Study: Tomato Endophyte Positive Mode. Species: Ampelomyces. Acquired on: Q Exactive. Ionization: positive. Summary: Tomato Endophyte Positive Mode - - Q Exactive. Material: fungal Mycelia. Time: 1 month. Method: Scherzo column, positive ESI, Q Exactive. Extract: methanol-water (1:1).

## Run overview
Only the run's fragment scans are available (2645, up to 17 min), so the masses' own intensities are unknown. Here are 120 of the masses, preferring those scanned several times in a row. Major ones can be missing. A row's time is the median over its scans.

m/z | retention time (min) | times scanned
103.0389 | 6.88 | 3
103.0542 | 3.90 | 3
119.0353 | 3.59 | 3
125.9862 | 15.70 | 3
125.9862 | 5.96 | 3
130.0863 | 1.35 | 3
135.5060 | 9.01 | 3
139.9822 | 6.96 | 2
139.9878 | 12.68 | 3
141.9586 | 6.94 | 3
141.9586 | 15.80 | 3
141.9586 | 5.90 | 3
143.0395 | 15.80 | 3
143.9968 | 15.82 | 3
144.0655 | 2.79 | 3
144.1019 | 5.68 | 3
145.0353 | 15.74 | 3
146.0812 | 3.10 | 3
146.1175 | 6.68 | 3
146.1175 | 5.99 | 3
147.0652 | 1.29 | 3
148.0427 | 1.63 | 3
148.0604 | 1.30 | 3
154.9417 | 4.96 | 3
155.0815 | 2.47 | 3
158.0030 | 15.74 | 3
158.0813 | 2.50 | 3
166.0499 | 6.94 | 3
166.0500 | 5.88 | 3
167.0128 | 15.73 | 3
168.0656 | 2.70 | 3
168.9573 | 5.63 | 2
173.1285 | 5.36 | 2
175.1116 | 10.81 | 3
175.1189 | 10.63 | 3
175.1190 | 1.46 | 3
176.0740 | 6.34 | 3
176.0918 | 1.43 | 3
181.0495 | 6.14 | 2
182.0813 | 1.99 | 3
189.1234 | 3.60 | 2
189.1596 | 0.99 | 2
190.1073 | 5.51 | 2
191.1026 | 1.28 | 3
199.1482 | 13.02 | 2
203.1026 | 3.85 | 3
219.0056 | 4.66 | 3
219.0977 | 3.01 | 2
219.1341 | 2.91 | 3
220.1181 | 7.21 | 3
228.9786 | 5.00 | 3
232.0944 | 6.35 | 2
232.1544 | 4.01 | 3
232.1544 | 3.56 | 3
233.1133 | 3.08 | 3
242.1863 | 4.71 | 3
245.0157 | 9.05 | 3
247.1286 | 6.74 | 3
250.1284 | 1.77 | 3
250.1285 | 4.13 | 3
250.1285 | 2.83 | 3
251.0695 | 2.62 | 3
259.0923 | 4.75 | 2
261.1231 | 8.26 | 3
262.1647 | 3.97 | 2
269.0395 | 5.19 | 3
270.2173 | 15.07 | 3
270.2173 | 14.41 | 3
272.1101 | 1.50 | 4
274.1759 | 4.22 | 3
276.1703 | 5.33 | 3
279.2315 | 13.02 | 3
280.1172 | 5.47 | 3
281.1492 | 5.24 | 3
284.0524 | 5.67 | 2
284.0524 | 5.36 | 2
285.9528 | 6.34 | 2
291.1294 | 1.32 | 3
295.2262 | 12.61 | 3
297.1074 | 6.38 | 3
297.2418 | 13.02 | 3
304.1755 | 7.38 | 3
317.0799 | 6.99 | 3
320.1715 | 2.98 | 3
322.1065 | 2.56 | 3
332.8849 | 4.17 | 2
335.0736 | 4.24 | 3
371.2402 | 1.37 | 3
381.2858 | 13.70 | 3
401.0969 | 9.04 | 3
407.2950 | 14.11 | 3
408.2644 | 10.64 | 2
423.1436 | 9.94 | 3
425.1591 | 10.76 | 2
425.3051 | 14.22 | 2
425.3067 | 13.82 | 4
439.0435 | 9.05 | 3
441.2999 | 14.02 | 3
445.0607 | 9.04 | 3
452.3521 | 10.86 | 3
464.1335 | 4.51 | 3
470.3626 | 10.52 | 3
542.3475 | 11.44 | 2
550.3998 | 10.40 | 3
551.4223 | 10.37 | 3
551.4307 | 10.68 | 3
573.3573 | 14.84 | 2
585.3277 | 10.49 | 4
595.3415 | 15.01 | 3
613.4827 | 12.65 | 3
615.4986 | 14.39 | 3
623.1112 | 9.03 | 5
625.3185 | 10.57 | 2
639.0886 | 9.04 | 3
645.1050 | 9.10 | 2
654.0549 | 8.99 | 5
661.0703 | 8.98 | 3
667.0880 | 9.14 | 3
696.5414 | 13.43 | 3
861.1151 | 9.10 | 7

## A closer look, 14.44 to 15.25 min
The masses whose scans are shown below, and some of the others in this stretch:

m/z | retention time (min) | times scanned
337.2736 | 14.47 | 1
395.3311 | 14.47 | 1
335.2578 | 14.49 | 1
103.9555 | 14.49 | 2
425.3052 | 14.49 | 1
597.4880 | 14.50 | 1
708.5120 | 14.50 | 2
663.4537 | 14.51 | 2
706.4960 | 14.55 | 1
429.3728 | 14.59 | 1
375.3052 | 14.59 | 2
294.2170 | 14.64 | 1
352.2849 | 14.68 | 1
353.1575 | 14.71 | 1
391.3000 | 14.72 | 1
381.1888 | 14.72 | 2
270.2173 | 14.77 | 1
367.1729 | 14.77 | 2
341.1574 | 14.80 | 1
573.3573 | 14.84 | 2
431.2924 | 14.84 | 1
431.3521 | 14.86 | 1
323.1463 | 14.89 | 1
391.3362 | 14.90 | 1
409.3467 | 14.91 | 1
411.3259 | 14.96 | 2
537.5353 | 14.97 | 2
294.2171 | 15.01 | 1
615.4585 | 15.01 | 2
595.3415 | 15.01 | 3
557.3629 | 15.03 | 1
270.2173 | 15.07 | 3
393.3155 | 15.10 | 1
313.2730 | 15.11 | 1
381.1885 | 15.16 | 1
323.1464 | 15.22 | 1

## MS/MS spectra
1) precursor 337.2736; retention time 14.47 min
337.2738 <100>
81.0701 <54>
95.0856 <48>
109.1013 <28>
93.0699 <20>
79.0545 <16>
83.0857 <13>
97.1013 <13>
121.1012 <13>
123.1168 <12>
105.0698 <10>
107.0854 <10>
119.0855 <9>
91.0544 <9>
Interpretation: The ion is C21H37O3+.
Peak assignments:
337.2738 = C21H37O3+ (precursor)
123.1168 = C9H15+
121.1012 = C9H13+
119.0855 = C9H11+
109.1013 = C8H13+
107.0854 = C8H11+
105.0698 = C8H9+
97.1013 = C7H13+
95.0856 = C7H11+
93.0699 = C7H9+
91.0544 = C7H7+
83.0857 = C6H11+
81.0701 = C6H9+
79.0545 = C6H7+

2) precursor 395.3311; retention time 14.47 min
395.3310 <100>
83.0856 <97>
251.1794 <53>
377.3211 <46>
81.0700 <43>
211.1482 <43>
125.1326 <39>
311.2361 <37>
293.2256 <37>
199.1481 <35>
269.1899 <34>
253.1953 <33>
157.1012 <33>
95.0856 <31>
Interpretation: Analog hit: Ergosterol | CC(C)C(C)C=CC(C)C1CCC2C3=CC=C4CC(O)CCC4(C)C3CCC21C | [M+H]+ | delta -2.0157 | -H2. So [M+H]+ of C28H42O. Most simply two fewer hydrogens (one more ring or double bond), position undetermined. The formula is firmer than the structure.
Peak assignments:
395.3310 = C28H43O+ (precursor)
377.3211 = C28H41+ (H2O lost)
311.2361 = C22H31O+ (C6H12 lost)
293.2256 = C22H29+
269.1899 = C19H25O+
253.1953 = C19H25+
251.1794 = C19H23+
211.1482 = C16H19+
199.1481 = C15H19+
157.1012 = C12H13+
125.1326 = C9H17+
95.0856 = C7H11+
83.0856 = C6H11+
81.0700 = C6H9+

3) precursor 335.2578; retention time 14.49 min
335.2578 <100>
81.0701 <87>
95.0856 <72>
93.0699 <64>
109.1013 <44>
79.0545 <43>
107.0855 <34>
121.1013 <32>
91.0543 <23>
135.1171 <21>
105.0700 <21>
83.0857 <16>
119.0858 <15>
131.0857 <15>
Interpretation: The ion is C21H35O3+.
Peak assignments:
335.2578 = C21H35O3+ (precursor)
135.1171 = C10H15+
131.0857 = C10H11+
121.1013 = C9H13+
119.0858 = C9H11+
109.1013 = C8H13+
107.0855 = C8H11+
105.0700 = C8H9+
95.0856 = C7H11+
93.0699 = C7H9+
91.0543 = C7H7+
83.0857 = C6H11+
81.0701 = C6H9+
79.0545 = C6H7+

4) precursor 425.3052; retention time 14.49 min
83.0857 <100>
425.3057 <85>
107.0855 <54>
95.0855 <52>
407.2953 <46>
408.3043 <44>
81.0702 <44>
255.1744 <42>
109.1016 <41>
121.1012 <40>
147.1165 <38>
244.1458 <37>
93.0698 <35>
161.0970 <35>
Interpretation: The ion is C28H41O3+.
Peak assignments:
425.3057 = C28H41O3+ (precursor)
408.3043 = C28H40O2+•
407.2953 = C28H39O2+ (H2O lost)
255.1744 = C18H23O+
244.1458 = C16H20O2+•
161.0970 = C11H13O+
147.1165 = C11H15+
121.1012 = C9H13+
109.1016 = C8H13+
107.0855 = C8H11+
95.0855 = C7H11+
93.0698 = C7H9+
83.0857 = C6H11+
81.0702 = C6H9+

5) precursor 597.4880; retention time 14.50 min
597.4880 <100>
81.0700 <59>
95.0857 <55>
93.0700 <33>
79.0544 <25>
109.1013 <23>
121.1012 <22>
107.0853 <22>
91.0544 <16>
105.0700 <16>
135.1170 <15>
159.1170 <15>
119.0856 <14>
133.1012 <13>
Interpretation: Best ion formula, uncertain: C39H65O4+.
Peak assignments:
597.4880 = C39H65O4+ (precursor)
159.1170 = C12H15+
135.1170 = C10H15+
133.1012 = C10H13+
121.1012 = C9H13+
119.0856 = C9H11+
109.1013 = C8H13+
107.0853 = C8H11+
105.0700 = C8H9+
95.0857 = C7H11+
93.0700 = C7H9+
91.0544 = C7H7+
81.0700 = C6H9+
79.0544 = C6H7+

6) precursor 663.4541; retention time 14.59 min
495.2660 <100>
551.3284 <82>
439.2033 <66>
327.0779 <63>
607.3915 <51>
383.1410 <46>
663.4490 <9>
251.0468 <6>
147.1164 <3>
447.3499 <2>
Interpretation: Losses from the precursor: C4H8 to 607.3915. Ranked ion formulas (unconfirmed): C42H64O4P+, score 0.56. Top candidate: [M+H]+ of C42H63O4P. Assuming C42H64O4P+: fragments: 607.3915 C38H56O4P+, 551.3284 C34H48O4P+, 495.2660 C30H40O4P+, 439.2033 C26H32O4P+, 383.1410 C22H24O4P+, 327.0779 C18H16O4P+, 251.0468 C12H12O4P+.

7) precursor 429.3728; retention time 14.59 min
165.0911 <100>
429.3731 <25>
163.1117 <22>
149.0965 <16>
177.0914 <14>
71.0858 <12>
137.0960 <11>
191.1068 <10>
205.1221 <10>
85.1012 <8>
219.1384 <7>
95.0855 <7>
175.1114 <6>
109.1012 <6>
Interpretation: The ion is C29H49O2+. Likely class: Prenol lipids.
Peak assignments:
429.3731 = C29H49O2+ (precursor)
219.1384 = C14H19O2+
205.1221 = C13H17O2+
191.1068 = C12H15O2+
177.0914 = C11H13O2+
175.1114 = C12H15O+
165.0911 = C10H13O2+
163.1117 = C11H15O+
149.0965 = C10H13O+
137.0960 = C9H13O+
109.1012 = C8H13+
95.0855 = C7H11+
85.1012 = C6H13+
71.0858 = C5H11+

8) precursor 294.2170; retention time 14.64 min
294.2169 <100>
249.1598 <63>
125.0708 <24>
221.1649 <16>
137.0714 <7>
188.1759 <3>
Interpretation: Losses from the precursor: C2H7N to 249.1598. Ranked ion formulas (unconfirmed): C16H28N3O2+, score 0.79. Assuming C16H28N3O2+: peaks explained: 249.1598 C14H21N2O2+, 221.1649 C13H21N2O+, 188.1759 C9H22N3O+, 137.0714 C7H9N2O+, 125.0708 C6H9N2O+.

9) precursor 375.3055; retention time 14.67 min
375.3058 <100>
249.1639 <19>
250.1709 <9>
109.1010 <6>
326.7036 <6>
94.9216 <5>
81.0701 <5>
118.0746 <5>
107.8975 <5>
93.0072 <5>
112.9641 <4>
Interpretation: The ion is C28H39+. A better scan would help confirm this.
Peak assignments:
375.3058 = C28H39+ (precursor)
250.1709 = C19H22+•
249.1639 = C19H21+
109.1010 = C8H13+
81.0701 = C6H9+

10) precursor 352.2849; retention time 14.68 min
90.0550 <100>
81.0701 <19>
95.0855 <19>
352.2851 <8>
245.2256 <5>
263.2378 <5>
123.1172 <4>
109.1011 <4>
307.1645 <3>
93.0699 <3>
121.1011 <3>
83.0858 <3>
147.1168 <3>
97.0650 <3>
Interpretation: Level 3: C21H37NO3 | [M+H]+ | FA 18:2 amide of alanine or isomer. The chain is known only by its carbons and double bonds.
Peak assignments:
352.2851 = C21H38NO3+ (precursor)
263.2378 = C18H31O+ (C3H7NO2 lost)
245.2256 = C18H29+
147.1168 = C11H15+
123.1172 = C9H15+
121.1011 = C9H13+
109.1011 = C8H13+
97.0650 = C6H9O+
95.0855 = C7H11+
93.0699 = C7H9+
90.0550 = C3H8NO2+
83.0858 = C6H11+
81.0701 = C6H9+

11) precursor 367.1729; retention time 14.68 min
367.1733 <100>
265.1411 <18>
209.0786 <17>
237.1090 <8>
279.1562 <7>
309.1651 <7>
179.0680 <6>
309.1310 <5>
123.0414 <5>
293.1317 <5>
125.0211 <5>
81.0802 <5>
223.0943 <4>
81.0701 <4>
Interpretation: Best ion formula, uncertain: C17H28NaO7+.
Peak assignments:
367.1733 = C17H28NaO7+ (precursor)
309.1310 = C14H22NaO6+ (C3H6O lost)
279.1562 = C14H24NaO4+ (C3H4O3 lost)
265.1411 = C13H22NaO4+
237.1090 = C11H18NaO4+
223.0943 = C10H16NaO4+
209.0786 = C9H14NaO4+
179.0680 = C8H12NaO3+
125.0211 = C4H6NaO3+
123.0414 = C5H8NaO2+
81.0701 = C6H9+

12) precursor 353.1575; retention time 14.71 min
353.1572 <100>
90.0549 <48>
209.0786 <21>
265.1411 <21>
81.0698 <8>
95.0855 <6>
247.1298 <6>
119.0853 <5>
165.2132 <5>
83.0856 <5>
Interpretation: Likely formula C16H26O7 ([M+Na]+, ion C16H26NaO7+). A better scan would help confirm this.
Peak assignments:
353.1572 = C16H26NaO7+ (precursor)
265.1411 = C13H22NaO4+ (C3H4O3 lost)
247.1298 = C13H20NaO3+
209.0786 = C9H14NaO4+
119.0853 = C9H11+
95.0855 = C7H11+
83.0856 = C6H11+
81.0698 = C6H9+

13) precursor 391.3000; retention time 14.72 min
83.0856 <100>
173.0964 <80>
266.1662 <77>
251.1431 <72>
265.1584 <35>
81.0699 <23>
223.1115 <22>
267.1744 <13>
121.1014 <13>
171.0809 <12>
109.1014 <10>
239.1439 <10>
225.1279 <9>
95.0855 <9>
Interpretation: Ranked ion formulas (unconfirmed): C28H39O+, score 0.88. Assuming C28H39O+: assigned ions: 267.1744 C19H23O+, 265.1584 C19H21O+, 251.1431 C18H19O+, 239.1439 C17H19O+, 225.1279 C16H17O+, 223.1115 C16H15O+, 173.0964 C12H13O+, 171.0809 C12H11O+, 121.1014 C9H13+, 109.1014 C8H13+, 95.0855 C7H11+, 83.0856 C6H11+, 81.0699 C6H9+.

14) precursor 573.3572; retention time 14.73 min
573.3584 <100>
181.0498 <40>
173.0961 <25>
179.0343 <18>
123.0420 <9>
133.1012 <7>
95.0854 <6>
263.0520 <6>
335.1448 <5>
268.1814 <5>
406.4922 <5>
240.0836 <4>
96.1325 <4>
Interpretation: Small ions: 133.1012 C10H13+, 95.0854 C7H11+.

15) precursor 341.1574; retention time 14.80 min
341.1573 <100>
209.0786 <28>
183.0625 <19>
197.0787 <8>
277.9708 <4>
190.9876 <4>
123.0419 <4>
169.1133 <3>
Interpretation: Best ion formula, uncertain: C15H26NaO7+.
Peak assignments:
341.1573 = C15H26NaO7+ (precursor)
209.0786 = C9H14NaO4+
197.0787 = C8H14NaO4+
183.0625 = C7H12NaO4+
123.0419 = C5H8NaO2+

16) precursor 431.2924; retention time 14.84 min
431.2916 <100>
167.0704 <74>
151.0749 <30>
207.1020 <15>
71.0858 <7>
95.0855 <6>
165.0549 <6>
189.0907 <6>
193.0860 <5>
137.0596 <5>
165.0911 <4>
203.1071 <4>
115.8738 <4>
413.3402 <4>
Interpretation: Best ion formula, uncertain: C28H40NaO2+. Another ion of the same compound would help confirm this.

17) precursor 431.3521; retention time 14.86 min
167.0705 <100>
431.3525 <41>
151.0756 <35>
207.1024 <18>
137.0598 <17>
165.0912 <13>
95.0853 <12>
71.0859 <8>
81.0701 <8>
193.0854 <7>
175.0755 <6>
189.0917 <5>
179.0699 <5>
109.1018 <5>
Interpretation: Best ion formula, uncertain: C28H47O3+. A better scan would help confirm this.
Peak assignments:
431.3525 = C28H47O3+ (precursor)
207.1024 = C12H15O3+
193.0854 = C11H13O3+
189.0917 = C12H13O2+
179.0699 = C10H11O3+
175.0755 = C11H11O2+
167.0705 = C9H11O3+
165.0912 = C10H13O2+
151.0756 = C9H11O2+
137.0598 = C8H9O2+
109.1018 = C8H13+
95.0853 = C7H11+
81.0701 = C6H9+
71.0859 = C5H11+

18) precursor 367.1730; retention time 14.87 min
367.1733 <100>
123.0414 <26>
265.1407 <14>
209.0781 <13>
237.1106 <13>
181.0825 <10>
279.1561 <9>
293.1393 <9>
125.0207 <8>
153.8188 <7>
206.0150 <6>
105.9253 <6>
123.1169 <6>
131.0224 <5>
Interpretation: Best ion formula, uncertain: C17H28NaO7+. A better scan would help confirm this.
Peak assignments:
367.1733 = C17H28NaO7+ (precursor)
293.1393 = C16H21O5+
279.1561 = C14H24NaO4+ (C3H4O3 lost)
265.1407 = C13H22NaO4+
237.1106 = C11H18NaO4+
209.0781 = C9H14NaO4+
125.0207 = C4H6NaO3+
123.1169 = C9H15+
123.0414 = C5H8NaO2+

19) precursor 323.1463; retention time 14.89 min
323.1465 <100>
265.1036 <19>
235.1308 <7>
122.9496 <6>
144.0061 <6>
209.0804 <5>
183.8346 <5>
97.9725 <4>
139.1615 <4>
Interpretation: Best ion formula, uncertain: C15H24NaO6+.
Peak assignments:
323.1465 = C15H24NaO6+ (precursor)
265.1036 = C12H18NaO5+ (C3H6O lost)
235.1308 = C12H20NaO3+ (C3H4O3 lost)
209.0804 = C11H13O4+
144.0061 = C5H4O5+•

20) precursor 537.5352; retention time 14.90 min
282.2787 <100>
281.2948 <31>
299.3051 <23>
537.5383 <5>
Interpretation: Likely N-[2-(hexadecanoylamino)ethyl]hexadecanamide, CCCCCCCCCCCCCCCC(=O)NCCNC(=O)CCCCCCCCCCCCCCC or a close isomer (C34H68N2O2, [M+H]+).
Peak assignments:
537.5383 = C34H69N2O2+ (precursor)
299.3051 = C18H39N2O+
282.2787 = C18H36NO+
281.2948 = C18H37N2+

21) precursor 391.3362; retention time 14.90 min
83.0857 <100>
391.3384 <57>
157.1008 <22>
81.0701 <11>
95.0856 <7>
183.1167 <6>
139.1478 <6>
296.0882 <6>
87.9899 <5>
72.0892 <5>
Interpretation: Best ion formula, uncertain: C29H43+.
Peak assignments:
391.3384 = C29H43+ (precursor)
183.1167 = C14H15+
157.1008 = C12H13+
139.1478 = C10H19+
95.0856 = C7H11+
83.0857 = C6H11+
81.0701 = C6H9+

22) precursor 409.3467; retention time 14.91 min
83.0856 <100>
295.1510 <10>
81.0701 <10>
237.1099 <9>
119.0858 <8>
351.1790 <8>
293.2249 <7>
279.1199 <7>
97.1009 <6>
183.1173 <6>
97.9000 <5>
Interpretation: Best ion formula, uncertain: C29H45O+.
Ranked candidates for C29H44O [M+H]+:
15% 2,3,4,5-tetracyclohexylcyclopenta-2,4-dien-1-one, O=C1C(C2CCCCC2)=C(C2CCCCC2)C(C2CCCCC2)=C1C1CCCCC1
4% CCC(CCC(C)C1CCC2C3C=CC4=CC(=O)CCC4(C)C3CCC12C)=C(C)C
81% none of these
Peak assignments:
183.1173 = C14H15+
119.0858 = C9H11+
97.1009 = C7H13+
83.0856 = C6H11+
81.0701 = C6H9+

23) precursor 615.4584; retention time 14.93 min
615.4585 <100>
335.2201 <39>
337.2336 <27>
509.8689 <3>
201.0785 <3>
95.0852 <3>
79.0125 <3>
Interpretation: Likely formula C36H64O6 ([M+Na]+, ion C36H64NaO6+).
Peak assignments:
615.4585 = C36H64NaO6+ (precursor)
337.2336 = C18H34NaO4+
335.2201 = C18H32NaO4+
95.0852 = C7H11+

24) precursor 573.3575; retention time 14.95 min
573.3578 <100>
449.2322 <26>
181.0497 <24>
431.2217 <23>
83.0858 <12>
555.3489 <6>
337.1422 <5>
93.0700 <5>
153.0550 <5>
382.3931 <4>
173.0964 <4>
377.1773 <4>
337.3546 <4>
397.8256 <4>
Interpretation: Best ion formula, uncertain: C37H49O5+.
Peak assignments:
573.3578 = C37H49O5+ (precursor)
555.3489 = C37H47O4+ (H2O lost)
449.2322 = C28H33O5+
431.2217 = C28H31O4+
337.1422 = C21H21O4+
181.0497 = C9H9O4+
173.0964 = C12H13O+
153.0550 = C8H9O3+
93.0700 = C7H9+
83.0858 = C6H11+

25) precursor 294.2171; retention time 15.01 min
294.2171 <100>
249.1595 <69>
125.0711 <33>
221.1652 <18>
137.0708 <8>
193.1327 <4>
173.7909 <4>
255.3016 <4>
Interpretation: Losses from the precursor: C2H7N to 249.1595. Ranked ion formulas (unconfirmed): C16H28N3O2+, score 0.76. Assuming C16H28N3O2+: fragments: 249.1595 C14H21N2O2+, 221.1652 C13H21N2O+, 193.1327 C11H17N2O+, 137.0708 C7H9N2O+, 125.0711 C6H9N2O+.

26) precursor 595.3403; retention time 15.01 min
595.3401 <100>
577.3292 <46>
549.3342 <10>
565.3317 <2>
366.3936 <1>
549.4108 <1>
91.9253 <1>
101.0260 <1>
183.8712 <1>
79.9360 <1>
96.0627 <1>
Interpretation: Level 4: C39H47O5+.
Peak assignments:
595.3401 = C39H47O5+ (precursor)
577.3292 = C39H45O4+ (H2O lost)
565.3317 = C38H45O4+ (CH2O lost)
549.3342 = C38H45O3+ (CH2O2 lost)

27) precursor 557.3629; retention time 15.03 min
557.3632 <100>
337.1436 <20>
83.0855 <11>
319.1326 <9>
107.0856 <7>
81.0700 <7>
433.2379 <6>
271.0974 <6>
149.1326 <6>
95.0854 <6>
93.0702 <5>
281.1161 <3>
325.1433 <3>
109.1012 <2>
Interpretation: Ranked ion formulas (unconfirmed): C37H49O4+, score 0.63. Top candidate: [M+H]+ of C37H48O4. Assuming C37H49O4+: assigned product ions: 433.2379 C28H33O4+, 337.1436 C21H21O4+, 325.1433 C20H21O4+, 319.1326 C21H19O3+, 281.1161 C18H17O3+, 271.0974 C16H15O4+, 149.1326 C11H17+, 109.1012 C8H13+, 107.0856 C8H11+, 95.0854 C7H11+, 93.0702 C7H9+, 83.0855 C6H11+, 81.0700 C6H9+.

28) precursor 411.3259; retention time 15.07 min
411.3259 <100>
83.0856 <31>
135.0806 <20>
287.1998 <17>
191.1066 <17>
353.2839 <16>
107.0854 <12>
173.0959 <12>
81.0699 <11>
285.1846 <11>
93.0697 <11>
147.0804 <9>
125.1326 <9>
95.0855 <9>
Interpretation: Likely formula C28H42O2 ([M+H]+, ion C28H43O2+). Likely class: Steroids and steroid derivatives.
Ranked candidates:
18% CC(C)C(C)C=CC(C)C1CCC2C3=C(CCC21C)C1(C)CCC(O)CC1=CC3=O as [M+H]+
6% CC(C)C(C)C=CC(C)C1CCC2C3=CC=C4CC(O)CCC4(C)C3C(=O)CC21C as [M+H]+
4% Ergosterol peroxide, CC(C)C(C)C=CC(C)C1CCC2C1(C)CCC1C23C=CC2(CC(O)CCC12C)OO3 as [M+H-H2O]+
3% CC(C)C(C)C=CC(C)C1CCC2C3=CC(=O)C4(O)CC=CCC4(C)C3CCC21C as [M+H]+
69% none of these
Peak assignments:
411.3259 = C28H43O2+ (precursor)
353.2839 = C25H37O+ (C3H6O lost)
287.1998 = C19H27O2+
285.1846 = C19H25O2+
191.1066 = C12H15O2+
173.0959 = C12H13O+
147.0804 = C10H11O+
135.0806 = C9H11O+
125.1326 = C9H17+
107.0854 = C8H11+
95.0855 = C7H11+
93.0697 = C7H9+
83.0856 = C6H11+
81.0699 = C6H9+

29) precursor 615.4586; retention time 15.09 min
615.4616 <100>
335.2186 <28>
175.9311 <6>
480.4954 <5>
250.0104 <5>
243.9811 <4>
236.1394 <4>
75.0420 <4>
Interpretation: Best ion formula, uncertain: C36H64NaO6+.
Peak assignments:
615.4616 = C36H64NaO6+ (precursor)
335.2186 = C18H32NaO4+

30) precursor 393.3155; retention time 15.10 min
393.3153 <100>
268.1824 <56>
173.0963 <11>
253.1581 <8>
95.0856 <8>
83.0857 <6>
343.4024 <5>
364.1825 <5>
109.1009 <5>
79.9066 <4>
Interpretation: Best ion formula, uncertain: C28H41O+.
Peak assignments:
393.3153 = C28H41O+ (precursor)
268.1824 = C19H24O+•
253.1581 = C18H21O+
173.0963 = C12H13O+
109.1009 = C8H13+
95.0856 = C7H11+
83.0857 = C6H11+

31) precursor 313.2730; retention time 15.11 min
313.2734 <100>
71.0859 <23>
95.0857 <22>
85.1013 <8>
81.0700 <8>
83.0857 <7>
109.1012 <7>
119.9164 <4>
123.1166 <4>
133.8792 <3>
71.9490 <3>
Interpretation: The ion is C19H37O3+.
Peak assignments:
313.2734 = C19H37O3+ (precursor)
123.1166 = C9H15+
109.1012 = C8H13+
95.0857 = C7H11+
85.1013 = C6H13+
83.0857 = C6H11+
81.0700 = C6H9+
71.0859 = C5H11+

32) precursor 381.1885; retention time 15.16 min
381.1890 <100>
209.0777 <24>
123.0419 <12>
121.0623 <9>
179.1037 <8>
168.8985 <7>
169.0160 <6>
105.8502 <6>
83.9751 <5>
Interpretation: Likely formula C18H30O7 ([M+Na]+, ion C18H30NaO7+). A better scan would help confirm this.
Peak assignments:
381.1890 = C18H30NaO7+ (precursor)
209.0777 = C9H14NaO4+
179.1037 = C9H16NaO2+
123.0419 = C5H8NaO2+
121.0623 = C6H10NaO+

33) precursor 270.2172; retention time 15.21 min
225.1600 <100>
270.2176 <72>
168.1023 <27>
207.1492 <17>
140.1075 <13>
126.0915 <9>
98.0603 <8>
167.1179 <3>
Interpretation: Likely formula C14H27N3O2 ([M+H]+, ion C14H28N3O2+).
Peak assignments:
270.2176 = C14H28N3O2+ (precursor)
225.1600 = C12H21N2O2+ (C2H7N lost)
207.1492 = C12H19N2O+
168.1023 = C9H14NO2+
140.1075 = C8H14NO+
126.0915 = C7H12NO+
98.0603 = C5H8NO+

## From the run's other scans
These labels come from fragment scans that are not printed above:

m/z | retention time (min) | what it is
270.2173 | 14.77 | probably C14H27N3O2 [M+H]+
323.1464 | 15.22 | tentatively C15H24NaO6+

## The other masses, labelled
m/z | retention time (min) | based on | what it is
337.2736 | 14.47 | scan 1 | C21H37O3+
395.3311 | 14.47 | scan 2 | probably C28H42O [M+H]+
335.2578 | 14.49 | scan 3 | C21H35O3+
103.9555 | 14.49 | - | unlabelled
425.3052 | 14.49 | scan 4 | C28H41O3+
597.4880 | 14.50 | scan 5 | tentatively C39H65O4+
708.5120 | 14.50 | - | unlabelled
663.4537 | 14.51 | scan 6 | unlabelled
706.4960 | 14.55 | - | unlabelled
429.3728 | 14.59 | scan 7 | C29H49O2+
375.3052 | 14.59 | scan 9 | probably C28H39+
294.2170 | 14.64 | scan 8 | unlabelled
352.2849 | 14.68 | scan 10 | tentatively FA 18:2 amide of alanine or an isomer, C21H37NO3 [M+H]+
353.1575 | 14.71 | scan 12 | probably C16H26O7 [M+Na]+
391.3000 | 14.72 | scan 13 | unlabelled
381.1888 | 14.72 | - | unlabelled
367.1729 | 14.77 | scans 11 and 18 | tentatively C17H28NaO7+
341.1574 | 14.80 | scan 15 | tentatively C15H26NaO7+
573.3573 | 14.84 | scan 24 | tentatively C37H49O5+
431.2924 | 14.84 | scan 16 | tentatively C28H40NaO2+
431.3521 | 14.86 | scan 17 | tentatively C28H47O3+
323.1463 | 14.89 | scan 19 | tentatively C15H24NaO6+
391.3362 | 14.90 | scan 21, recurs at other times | tentatively C29H43+ (perhaps background, or a peak's tail)
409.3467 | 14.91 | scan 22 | tentatively C29H45O+
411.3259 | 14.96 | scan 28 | probably C28H42O2 [M+H]+
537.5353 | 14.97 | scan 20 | likely N-[2-(hexadecanoylamino)ethyl]hexadecanamide or an isomer, C34H68N2O2 [M+H]+, usually a lab contaminant
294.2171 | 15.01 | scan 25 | unlabelled
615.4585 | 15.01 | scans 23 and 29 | probably C36H64O6 [M+Na]+
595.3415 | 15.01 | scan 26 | C39H47O5+
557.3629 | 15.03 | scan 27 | unlabelled
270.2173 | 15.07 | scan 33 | probably C14H27N3O2 [M+H]+
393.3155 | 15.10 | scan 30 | tentatively C28H41O+
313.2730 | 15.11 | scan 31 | C19H37O3+
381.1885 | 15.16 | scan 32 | probably C18H30O7 [M+Na]+